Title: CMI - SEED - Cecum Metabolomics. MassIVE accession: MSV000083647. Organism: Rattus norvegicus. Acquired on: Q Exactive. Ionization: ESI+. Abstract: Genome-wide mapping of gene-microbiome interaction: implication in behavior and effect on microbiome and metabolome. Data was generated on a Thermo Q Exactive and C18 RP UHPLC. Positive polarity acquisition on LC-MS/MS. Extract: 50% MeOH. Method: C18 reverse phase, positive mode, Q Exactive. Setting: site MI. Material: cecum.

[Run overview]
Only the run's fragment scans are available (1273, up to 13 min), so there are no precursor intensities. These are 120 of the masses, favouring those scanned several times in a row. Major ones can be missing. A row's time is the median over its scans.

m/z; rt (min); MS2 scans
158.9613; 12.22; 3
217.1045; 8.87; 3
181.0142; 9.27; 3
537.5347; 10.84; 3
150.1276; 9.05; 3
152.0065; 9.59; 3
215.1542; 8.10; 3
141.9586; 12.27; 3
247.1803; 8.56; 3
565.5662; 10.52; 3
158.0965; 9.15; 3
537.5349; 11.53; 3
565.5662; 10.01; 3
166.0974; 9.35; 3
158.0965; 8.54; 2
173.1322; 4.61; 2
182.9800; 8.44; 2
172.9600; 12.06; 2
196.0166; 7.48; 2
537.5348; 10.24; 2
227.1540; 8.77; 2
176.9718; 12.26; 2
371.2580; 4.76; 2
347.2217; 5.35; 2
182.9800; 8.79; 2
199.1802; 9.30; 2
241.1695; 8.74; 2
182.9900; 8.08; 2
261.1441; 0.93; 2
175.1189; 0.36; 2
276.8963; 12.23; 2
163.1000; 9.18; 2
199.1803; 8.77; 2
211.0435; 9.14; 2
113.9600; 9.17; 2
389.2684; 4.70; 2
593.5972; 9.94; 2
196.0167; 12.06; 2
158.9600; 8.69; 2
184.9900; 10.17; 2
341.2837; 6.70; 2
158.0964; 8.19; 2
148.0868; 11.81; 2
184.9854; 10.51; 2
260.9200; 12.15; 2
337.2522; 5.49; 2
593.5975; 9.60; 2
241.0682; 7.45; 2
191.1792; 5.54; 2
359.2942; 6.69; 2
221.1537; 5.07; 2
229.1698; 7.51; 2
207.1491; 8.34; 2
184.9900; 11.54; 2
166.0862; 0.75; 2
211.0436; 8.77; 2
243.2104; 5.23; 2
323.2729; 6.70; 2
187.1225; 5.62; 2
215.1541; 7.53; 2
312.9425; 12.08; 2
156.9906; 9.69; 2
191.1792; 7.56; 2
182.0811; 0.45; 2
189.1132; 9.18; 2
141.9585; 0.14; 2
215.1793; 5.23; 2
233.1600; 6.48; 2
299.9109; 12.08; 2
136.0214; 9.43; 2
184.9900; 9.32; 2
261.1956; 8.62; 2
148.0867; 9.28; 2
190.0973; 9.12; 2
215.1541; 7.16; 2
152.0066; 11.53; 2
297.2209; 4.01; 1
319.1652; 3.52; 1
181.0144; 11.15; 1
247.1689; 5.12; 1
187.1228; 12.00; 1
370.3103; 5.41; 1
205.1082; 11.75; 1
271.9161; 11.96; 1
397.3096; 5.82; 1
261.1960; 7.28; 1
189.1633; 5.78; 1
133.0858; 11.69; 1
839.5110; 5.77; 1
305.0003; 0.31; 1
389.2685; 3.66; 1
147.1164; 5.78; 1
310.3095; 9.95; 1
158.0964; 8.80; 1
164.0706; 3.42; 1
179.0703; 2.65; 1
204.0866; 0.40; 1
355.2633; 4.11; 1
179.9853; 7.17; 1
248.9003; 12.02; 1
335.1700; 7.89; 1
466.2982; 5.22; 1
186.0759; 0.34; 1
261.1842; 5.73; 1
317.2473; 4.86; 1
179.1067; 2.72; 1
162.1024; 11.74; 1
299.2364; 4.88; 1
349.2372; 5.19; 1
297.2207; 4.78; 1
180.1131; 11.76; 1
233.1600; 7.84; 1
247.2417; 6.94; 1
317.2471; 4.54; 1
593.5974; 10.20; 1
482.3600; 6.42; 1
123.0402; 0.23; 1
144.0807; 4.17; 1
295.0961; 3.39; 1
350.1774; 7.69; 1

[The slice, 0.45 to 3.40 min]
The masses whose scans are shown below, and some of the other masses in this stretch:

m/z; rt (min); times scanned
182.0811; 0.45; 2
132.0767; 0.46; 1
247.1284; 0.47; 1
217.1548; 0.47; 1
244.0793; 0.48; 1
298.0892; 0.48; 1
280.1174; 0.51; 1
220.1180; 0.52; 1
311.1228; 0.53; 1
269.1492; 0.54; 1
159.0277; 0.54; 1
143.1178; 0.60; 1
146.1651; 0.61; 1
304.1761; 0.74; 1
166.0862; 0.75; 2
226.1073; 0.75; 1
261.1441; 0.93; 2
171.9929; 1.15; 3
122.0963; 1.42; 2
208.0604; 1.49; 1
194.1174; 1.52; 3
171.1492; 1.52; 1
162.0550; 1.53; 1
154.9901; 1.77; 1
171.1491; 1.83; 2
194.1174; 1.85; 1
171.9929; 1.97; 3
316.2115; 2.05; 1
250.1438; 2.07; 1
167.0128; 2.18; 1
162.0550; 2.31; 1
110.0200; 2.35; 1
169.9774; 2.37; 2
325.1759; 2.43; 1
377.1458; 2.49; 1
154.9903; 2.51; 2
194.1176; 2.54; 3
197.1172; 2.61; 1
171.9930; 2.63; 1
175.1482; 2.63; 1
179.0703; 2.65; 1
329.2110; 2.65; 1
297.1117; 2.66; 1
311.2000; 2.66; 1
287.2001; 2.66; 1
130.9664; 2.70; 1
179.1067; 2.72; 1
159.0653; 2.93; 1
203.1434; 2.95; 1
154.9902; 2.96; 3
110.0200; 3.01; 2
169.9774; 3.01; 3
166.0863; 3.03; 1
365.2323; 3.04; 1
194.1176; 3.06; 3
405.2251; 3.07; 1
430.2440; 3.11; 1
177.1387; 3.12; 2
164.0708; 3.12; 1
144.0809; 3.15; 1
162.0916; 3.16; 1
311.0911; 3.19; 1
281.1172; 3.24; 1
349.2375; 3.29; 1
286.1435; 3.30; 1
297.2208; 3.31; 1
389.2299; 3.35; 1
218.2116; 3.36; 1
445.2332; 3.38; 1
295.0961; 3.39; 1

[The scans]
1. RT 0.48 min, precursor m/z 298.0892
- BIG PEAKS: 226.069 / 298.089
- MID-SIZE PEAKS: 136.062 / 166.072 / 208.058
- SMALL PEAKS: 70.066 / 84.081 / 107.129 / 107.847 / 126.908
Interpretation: C11H17NNaO7+; most likely C11H17NO7 as [M+Na]+. No structure assigned. Confidence 0.91.
Fragment ions:
- 298.089: C11H17NNaO7+ (precursor)
- 226.069: C8H13NNaO5+ (C3H4O2 lost)
- 208.058: C8H11NNaO4+ (C3H6O3 lost)
- 84.081: C5H10N+
- 70.066: C4H8N+
Structure candidates for C11H17NO7 [M+Na]+, most likely first:
- CC(O)=NC1C2OCC(O2)C(O)C1OC(C)C(=O)O (41%)
- C=CC(=O)N(C(C)=O)C1C(O)OC(CO)C(O)C1O (17%)
- CC(=O)NC1C2COC(O2)C(O)C1OC(C)C(=O)O (5%)
- other (37%)

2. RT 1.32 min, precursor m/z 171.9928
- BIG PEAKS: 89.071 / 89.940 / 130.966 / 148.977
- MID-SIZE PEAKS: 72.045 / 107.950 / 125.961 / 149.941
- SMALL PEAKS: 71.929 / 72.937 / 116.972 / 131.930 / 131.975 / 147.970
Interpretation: Likely inorganic or metal-containing ion. Confidence 0.80.

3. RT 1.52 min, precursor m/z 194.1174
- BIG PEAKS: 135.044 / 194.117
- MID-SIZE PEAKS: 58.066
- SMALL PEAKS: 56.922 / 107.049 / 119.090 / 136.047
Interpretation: Tentatively (4-carboxyphenyl)methyl-trimethylazanium, C[N+](C)(C)Cc1ccc(C(=O)O)cc1 (C11H16NO2, [M]+). Confidence 0.58.
Fragment ions:
- 194.117: C11H16NO2+ (precursor)
- 135.044: C8H7O2+ (C3H9N lost)
- 58.066: C3H8N+
Structure candidates for C11H16NO2 [M]+, most likely first:
- (4-carboxyphenyl)methyl-trimethylazanium, C[N+](C)(C)Cc1ccc(C(=O)O)cc1 (58%)
- (3-carboxyphenyl)methyl-trimethylazanium, C[N+](C)(C)Cc1cccc(C(=O)O)c1 (6%)
- other (36%)

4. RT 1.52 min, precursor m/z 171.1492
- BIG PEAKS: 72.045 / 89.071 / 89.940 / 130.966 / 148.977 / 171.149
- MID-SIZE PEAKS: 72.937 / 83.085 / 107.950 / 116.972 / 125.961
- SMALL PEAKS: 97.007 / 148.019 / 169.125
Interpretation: Tentative composition C9H19N2O+. Some main peaks are unassigned, so the spectrum may be mixed.

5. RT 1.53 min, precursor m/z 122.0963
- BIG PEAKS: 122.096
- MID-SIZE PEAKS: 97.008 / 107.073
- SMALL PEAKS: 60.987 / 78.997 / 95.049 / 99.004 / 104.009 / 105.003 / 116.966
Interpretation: Tentative composition C8H12N+.

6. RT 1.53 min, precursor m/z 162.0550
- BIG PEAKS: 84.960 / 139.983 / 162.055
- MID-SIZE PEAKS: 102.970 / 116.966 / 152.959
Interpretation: The ion is C9H8NO2+. This scan alone may not settle the call.

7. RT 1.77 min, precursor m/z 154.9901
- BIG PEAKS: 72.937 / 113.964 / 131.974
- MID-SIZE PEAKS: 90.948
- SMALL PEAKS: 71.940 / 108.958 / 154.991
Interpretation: Likely inorganic or metal-containing ion. Confidence 0.80.

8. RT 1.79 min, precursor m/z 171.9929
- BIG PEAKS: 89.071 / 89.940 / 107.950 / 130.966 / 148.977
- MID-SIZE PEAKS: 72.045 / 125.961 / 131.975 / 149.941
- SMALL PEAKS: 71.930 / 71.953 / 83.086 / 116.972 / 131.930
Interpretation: Likely inorganic or metal-containing ion. Confidence 0.80.

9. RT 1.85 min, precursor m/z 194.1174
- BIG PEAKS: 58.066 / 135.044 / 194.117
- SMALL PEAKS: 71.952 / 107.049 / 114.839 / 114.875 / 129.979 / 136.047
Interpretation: Tentatively (4-carboxyphenyl)methyl-trimethylazanium, C[N+](C)(C)Cc1ccc(C(=O)O)cc1 (C11H16NO2, [M]+). Confidence 0.58.
Fragment ions:
- 194.117: C11H16NO2+ (precursor)
- 135.044: C8H7O2+ (C3H9N lost)
- 107.049: C7H7O+ (C4H9NO lost)
- 58.066: C3H8N+
Structure candidates for C11H16NO2 [M]+, most likely first:
- (4-carboxyphenyl)methyl-trimethylazanium, C[N+](C)(C)Cc1ccc(C(=O)O)cc1 (58%)
- (3-carboxyphenyl)methyl-trimethylazanium, C[N+](C)(C)Cc1cccc(C(=O)O)c1 (6%)
- other (36%)

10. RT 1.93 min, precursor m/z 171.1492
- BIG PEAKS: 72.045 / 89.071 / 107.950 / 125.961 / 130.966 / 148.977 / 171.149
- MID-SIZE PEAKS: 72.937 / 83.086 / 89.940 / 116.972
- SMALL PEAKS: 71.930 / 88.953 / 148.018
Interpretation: Tentative composition C9H19N2O+. Some main peaks are unassigned, so the spectrum may be mixed.

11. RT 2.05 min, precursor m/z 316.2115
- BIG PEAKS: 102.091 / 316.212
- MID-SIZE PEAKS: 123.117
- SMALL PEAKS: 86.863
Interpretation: Tentative composition C16H30NO5+. Confidence 0.55.
Fragment ions:
- 316.212: C16H30NO5+ (precursor)
- 123.117: C9H15+
- 102.091: C5H12NO+

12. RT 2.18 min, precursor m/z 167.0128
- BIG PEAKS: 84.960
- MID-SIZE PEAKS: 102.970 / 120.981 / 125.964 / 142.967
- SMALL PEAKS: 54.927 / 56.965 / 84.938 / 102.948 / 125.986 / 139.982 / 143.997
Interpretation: Likely inorganic or metal-containing ion. Confidence 0.80.

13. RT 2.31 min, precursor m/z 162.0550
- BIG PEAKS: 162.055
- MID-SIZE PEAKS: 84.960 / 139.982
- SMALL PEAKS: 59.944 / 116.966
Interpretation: Tentative composition C9H8NO2+. This scan alone may not settle the call.

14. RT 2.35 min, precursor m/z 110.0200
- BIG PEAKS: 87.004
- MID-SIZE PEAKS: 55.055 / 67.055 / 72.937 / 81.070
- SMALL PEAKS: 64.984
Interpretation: No annotation.

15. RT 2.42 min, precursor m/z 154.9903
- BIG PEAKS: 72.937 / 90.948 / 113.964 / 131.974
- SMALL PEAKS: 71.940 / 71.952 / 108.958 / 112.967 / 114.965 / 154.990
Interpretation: Likely inorganic or metal-containing ion. Confidence 0.80.

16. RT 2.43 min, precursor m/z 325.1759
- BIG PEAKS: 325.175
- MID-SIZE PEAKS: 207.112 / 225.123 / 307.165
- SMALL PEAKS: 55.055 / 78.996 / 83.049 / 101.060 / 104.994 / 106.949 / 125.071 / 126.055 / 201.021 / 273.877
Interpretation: Tentative composition C16H25N2O5+. This scan alone may not settle the call. Confidence 0.78.
Fragment ions:
- 325.175: C16H25N2O5+ (precursor)
- 307.165: C16H23N2O4+ (H2O lost)
- 225.123: C11H17N2O3+
- 207.112: C11H15N2O2+
- 126.055: C6H8NO2+
- 125.071: C6H9N2O+
- 101.060: C5H9O2+
- 83.049: C5H7O+
- 55.055: C4H7+

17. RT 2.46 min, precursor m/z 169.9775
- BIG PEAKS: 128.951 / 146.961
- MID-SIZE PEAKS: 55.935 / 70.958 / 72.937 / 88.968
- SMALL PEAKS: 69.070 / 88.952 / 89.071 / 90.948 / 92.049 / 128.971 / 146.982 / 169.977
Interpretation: Likely inorganic or metal-containing ion. Confidence 0.80.

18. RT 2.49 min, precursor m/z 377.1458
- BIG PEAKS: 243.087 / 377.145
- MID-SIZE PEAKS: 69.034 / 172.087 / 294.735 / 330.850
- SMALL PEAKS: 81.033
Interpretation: [M+H]+ of C17H20N4O6, probably Riboflavin, Cc1cc2nc3c(=O)[nH]c(=O)nc-3n(CC(O)C(O)C(O)CO)c2cc1C. Confidence 0.89. Class: Pteridines and derivatives.
Fragment ions:
- 377.145: C17H21N4O6+ (precursor)
- 243.087: C12H11N4O2+ (piece *n1c2nc(=O)[nH]c(=O)c-2nc2cc(C)c(C)cc21)
- 172.087: C10H10N3+
- 81.033: C5H5O+
- 69.034: C4H5O+
Structure candidates for C17H20N4O6 [M+H]+, most likely first:
- Riboflavin, Cc1cc2nc3c(=O)[nH]c(=O)nc-3n(CC(O)C(O)C(O)CO)c2cc1C (89%)
- other (11%)

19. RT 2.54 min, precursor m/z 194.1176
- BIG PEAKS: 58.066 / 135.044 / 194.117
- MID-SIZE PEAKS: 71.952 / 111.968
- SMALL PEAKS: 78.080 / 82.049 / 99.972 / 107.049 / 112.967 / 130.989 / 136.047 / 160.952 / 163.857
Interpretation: C11H16NO2+; most likely C11H16NO2 as [M]+. No structure assigned. This scan alone may not settle the call. Confidence 0.76.
Fragment ions:
- 194.117: C11H16NO2+ (precursor)
- 135.044: C8H7O2+ (C3H9N lost)
- 58.066: C3H8N+
Structure candidates for C11H16NO2 [M]+, most likely first:
- (4-carboxyphenyl)methyl-trimethylazanium, C[N+](C)(C)Cc1ccc(C(=O)O)cc1 (43%)
- (3-carboxyphenyl)methyl-trimethylazanium, C[N+](C)(C)Cc1cccc(C(=O)O)c1 (3%)
- other (54%)

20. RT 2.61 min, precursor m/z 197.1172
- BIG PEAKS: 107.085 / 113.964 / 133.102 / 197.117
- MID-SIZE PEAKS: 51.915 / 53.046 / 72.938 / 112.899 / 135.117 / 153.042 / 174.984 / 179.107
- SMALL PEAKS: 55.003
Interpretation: C11H17O3+; most likely C11H16O3 as [M+H]+. No structure assigned. This scan alone may not settle the call. Confidence 0.75.
Fragment ions:
- 197.117: C11H17O3+ (precursor)
- 179.107: C11H15O2+ (H2O lost)
- 135.117: C10H15+ (CH2O3 lost)
- 133.102: C10H13+ (CH2O2 + H2O lost)
- 107.085: C8H11+ (C3H6O3 lost)
Structure candidates for C11H16O3 [M+H]+, most likely first:
- Loliolide, CC1(C)CC(O)CC2(C)OC(=O)C=C12 (30%)
- methyl 2-methyl-5-oxobicyclo[2.2.2]octane-2-carboxylate, COC(=O)C1(C)CC2CCC1CC2=O (5%)
- CC1(C)CC=CC2(C)OC(=O)CC12O (in silico) (3%)
- other (62%)

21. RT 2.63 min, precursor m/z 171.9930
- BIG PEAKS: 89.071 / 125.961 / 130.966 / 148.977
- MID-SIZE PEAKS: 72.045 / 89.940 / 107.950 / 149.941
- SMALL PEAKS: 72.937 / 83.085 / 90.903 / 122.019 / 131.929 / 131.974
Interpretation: Likely inorganic or metal-containing ion. Confidence 0.80.

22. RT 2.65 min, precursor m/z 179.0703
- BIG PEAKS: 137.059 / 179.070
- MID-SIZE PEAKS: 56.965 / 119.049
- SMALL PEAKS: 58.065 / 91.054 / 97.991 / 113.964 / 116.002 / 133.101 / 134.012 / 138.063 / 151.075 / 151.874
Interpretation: C10H11O3+; most likely C10H10O3 as [M+H]+. No structure assigned. Confidence 0.83.
Fragment ions:
- 179.070: C10H11O3+ (precursor)
- 137.059: C8H9O2+ (C2H2O lost)
- 119.049: C8H7O+ (C2H4O2 lost)
- 91.054: C7H7+ (C3H4O3 lost)

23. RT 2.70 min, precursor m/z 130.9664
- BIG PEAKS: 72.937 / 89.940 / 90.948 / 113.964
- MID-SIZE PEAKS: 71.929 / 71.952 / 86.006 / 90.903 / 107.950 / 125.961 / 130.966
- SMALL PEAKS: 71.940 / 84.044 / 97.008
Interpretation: Likely inorganic or metal-containing ion. Confidence 0.80.

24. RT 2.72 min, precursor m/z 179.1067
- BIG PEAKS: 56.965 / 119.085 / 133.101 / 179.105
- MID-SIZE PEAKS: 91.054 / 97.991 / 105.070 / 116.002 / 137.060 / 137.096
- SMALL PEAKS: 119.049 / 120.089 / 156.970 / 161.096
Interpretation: C11H15O2+; most likely C11H14O2 as [M+H]+. No structure assigned. Confidence 0.82.
Fragment ions:
- 179.105: C11H15O2+ (precursor)
- 161.096: C11H13O+ (H2O lost)
- 137.096: C9H13O+ (C2H2O lost)
- 137.060: C8H9O2+ (C3H6 lost)
- 133.101: C10H13+ (CH2O2 lost)
- 119.085: C9H11+ (C2H4O2 lost)
- 119.049: C8H7O+ (C3H8O lost)
- 105.070: C8H9+ (C3H6O2 lost)
- 91.054: C7H7+ (C4H8O2 lost)
Structure candidates for C11H14O2 [M+H]+, most likely first:
- 3-(4-ethylphenyl)propanoic Acid, CCc1ccc(CCC(=O)O)cc1 (6%)
- 2-Phenylpropyl Acetate, CC(=O)OCC(C)c1ccccc1 (5%)
- other (89%)

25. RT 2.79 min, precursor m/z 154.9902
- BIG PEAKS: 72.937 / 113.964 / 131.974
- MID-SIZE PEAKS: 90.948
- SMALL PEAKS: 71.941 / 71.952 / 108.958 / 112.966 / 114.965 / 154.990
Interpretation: Likely inorganic or metal-containing ion. Confidence 0.80.

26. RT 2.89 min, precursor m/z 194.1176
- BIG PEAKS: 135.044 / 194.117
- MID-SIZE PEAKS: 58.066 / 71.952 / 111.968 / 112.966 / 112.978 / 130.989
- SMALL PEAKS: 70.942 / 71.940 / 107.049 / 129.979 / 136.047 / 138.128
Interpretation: C11H16NO2+; most likely C11H16NO2 as [M]+. No structure assigned. Confidence 0.81.
Fragment ions:
- 194.117: C11H16NO2+ (precursor)
- 135.044: C8H7O2+ (C3H9N lost)
- 107.049: C7H7O+ (C4H9NO lost)
- 58.066: C3H8N+
Structure candidates for C11H16NO2 [M]+, most likely first:
- (4-carboxyphenyl)methyl-trimethylazanium, C[N+](C)(C)Cc1ccc(C(=O)O)cc1 (48%)
- (3-carboxyphenyl)methyl-trimethylazanium, C[N+](C)(C)Cc1cccc(C(=O)O)c1 (3%)
- other (49%)

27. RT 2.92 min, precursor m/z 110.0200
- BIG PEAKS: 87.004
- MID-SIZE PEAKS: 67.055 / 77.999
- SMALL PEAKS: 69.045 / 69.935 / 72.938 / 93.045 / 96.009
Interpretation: Likely inorganic or metal-containing ion. This scan alone may not settle the call. Confidence 0.90.

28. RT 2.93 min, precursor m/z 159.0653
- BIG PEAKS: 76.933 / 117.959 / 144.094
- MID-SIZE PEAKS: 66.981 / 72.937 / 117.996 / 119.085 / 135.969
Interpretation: Likely inorganic or metal-containing ion. Confidence 0.80.

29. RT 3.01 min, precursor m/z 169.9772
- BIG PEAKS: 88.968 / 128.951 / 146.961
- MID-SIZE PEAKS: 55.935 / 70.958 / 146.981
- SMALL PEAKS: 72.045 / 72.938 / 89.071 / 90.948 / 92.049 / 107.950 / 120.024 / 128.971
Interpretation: Likely inorganic or metal-containing ion. Confidence 0.80.

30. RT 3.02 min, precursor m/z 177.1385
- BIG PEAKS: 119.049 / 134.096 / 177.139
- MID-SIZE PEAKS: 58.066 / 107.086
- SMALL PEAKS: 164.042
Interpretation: C11H17N2+; most likely C11H16N2 as [M+H]+. No structure assigned. Confidence 0.86.
Fragment ions:
- 177.139: C11H17N2+ (precursor)
- 134.096: C9H12N+ (C2H5N lost)
- 107.086: C8H11+ (C3H6N2 lost)
- 58.066: C3H8N+
Structure candidates for C11H16N2 [M+H]+, most likely first:
- 1-(3-Methylphenyl)piperazine, Cc1cccc(N2CCNCC2)c1 (20%)
- 1-(4-methylphenyl)piperazine, Cc1ccc(N2CCNCC2)cc1 (5%)
- Ortho-Methylphenylpiperazine, Cc1ccccc1N1CCNCC1 (3%)
- 1-methyl-3-phenylpiperazine, CN1CCNC(c2ccccc2)C1 (3%)
- other (69%)

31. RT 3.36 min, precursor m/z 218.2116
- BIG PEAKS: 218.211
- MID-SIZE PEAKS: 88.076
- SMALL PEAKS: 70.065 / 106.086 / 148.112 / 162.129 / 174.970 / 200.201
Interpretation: The ion is C12H28NO2+. Confidence 1.00.
Fragment ions:
- 218.211: C12H28NO2+ (precursor)
- 200.201: C12H26NO+ (H2O lost)

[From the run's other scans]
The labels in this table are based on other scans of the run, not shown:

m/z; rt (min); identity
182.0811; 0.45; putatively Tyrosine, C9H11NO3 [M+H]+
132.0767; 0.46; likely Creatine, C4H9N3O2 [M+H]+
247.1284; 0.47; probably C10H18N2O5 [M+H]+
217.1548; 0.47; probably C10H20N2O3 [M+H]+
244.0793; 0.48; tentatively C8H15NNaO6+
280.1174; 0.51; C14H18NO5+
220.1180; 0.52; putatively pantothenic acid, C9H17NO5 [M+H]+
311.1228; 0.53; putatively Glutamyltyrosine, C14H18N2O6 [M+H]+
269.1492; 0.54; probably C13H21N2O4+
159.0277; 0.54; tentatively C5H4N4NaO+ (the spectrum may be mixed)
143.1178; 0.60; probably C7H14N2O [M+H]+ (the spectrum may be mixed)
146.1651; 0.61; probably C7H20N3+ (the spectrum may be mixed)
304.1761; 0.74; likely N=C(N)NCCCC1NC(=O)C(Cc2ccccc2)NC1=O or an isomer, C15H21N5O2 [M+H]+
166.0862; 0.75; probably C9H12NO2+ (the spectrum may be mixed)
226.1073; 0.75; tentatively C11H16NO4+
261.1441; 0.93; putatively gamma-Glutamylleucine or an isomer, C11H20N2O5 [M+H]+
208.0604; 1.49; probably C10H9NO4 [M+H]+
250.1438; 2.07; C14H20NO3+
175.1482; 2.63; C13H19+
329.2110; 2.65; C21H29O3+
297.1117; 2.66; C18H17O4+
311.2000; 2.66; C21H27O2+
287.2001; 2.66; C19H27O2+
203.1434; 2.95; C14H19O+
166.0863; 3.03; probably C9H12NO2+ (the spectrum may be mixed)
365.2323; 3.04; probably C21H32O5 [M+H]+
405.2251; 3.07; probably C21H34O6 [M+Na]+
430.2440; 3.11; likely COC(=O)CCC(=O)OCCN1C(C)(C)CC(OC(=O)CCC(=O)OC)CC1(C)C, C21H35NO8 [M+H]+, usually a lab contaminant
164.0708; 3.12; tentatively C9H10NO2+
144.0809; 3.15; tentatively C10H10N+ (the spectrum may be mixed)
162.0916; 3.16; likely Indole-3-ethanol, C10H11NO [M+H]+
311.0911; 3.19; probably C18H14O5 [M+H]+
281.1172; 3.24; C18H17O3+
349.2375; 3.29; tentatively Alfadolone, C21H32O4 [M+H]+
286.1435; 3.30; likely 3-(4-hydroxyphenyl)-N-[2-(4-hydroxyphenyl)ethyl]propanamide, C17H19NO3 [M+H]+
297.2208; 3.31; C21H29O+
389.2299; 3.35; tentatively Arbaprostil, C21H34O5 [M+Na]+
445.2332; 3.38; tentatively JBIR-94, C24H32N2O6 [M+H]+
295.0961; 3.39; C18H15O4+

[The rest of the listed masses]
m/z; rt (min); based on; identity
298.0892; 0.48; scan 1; probably C11H17NO7 [M+Na]+
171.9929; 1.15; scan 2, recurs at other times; probably an inorganic or metal-containing ion (perhaps background, or a peak's tail)
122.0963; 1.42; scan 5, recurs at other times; tentatively C8H12N+ (perhaps background, or a peak's tail)
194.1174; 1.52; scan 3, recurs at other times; tentatively (4-carboxyphenyl)methyl-trimethylazanium, C11H16NO2 [M]+, usually a lab contaminant (perhaps background, or a peak's tail)
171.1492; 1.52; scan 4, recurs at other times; tentatively C9H19N2O+ (the spectrum may be mixed) (perhaps background, or a peak's tail)
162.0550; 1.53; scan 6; probably C9H8NO2+
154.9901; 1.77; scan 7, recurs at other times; probably an inorganic or metal-containing ion (perhaps background, or a peak's tail)
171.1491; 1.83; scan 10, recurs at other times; tentatively C9H19N2O+ (the spectrum may be mixed) (perhaps background, or a peak's tail)
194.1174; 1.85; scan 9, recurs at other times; tentatively (4-carboxyphenyl)methyl-trimethylazanium, C11H16NO2 [M]+, usually a lab contaminant (perhaps background, or a peak's tail)
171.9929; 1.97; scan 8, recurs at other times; probably an inorganic or metal-containing ion (perhaps background, or a peak's tail)
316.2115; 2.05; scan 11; tentatively C16H30NO5+
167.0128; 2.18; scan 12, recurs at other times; probably an inorganic or metal-containing ion (perhaps background, or a peak's tail)
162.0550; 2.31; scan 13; tentatively C9H8NO2+
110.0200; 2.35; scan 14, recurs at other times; not assigned (perhaps background, or a peak's tail)
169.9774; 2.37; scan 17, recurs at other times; probably an inorganic or metal-containing ion (perhaps background, or a peak's tail)
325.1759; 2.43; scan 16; tentatively C16H25N2O5+
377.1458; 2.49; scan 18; likely Riboflavin, C17H20N4O6 [M+H]+
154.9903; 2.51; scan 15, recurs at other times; probably an inorganic or metal-containing ion (perhaps background, or a peak's tail)
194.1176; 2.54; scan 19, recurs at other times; probably C11H16NO2 [M]+ (perhaps background, or a peak's tail)
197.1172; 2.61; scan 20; probably C11H16O3 [M+H]+
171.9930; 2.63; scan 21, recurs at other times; probably an inorganic or metal-containing ion (perhaps background, or a peak's tail)
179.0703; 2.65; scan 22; probably C10H10O3 [M+H]+
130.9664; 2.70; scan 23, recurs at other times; probably an inorganic or metal-containing ion (perhaps background, or a peak's tail)
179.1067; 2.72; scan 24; probably C11H14O2 [M+H]+
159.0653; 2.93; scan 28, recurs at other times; probably an inorganic or metal-containing ion (perhaps background, or a peak's tail)
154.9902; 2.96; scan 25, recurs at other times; probably an inorganic or metal-containing ion (perhaps background, or a peak's tail)
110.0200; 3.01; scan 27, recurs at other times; probably an inorganic or metal-containing ion (perhaps background, or a peak's tail)
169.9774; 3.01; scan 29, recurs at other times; probably an inorganic or metal-containing ion (perhaps background, or a peak's tail)
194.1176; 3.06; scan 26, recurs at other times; probably C11H16NO2 [M]+ (perhaps background, or a peak's tail)
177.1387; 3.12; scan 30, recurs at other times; probably C11H16N2 [M+H]+ (perhaps background, or a peak's tail)
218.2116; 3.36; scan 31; C12H28NO2+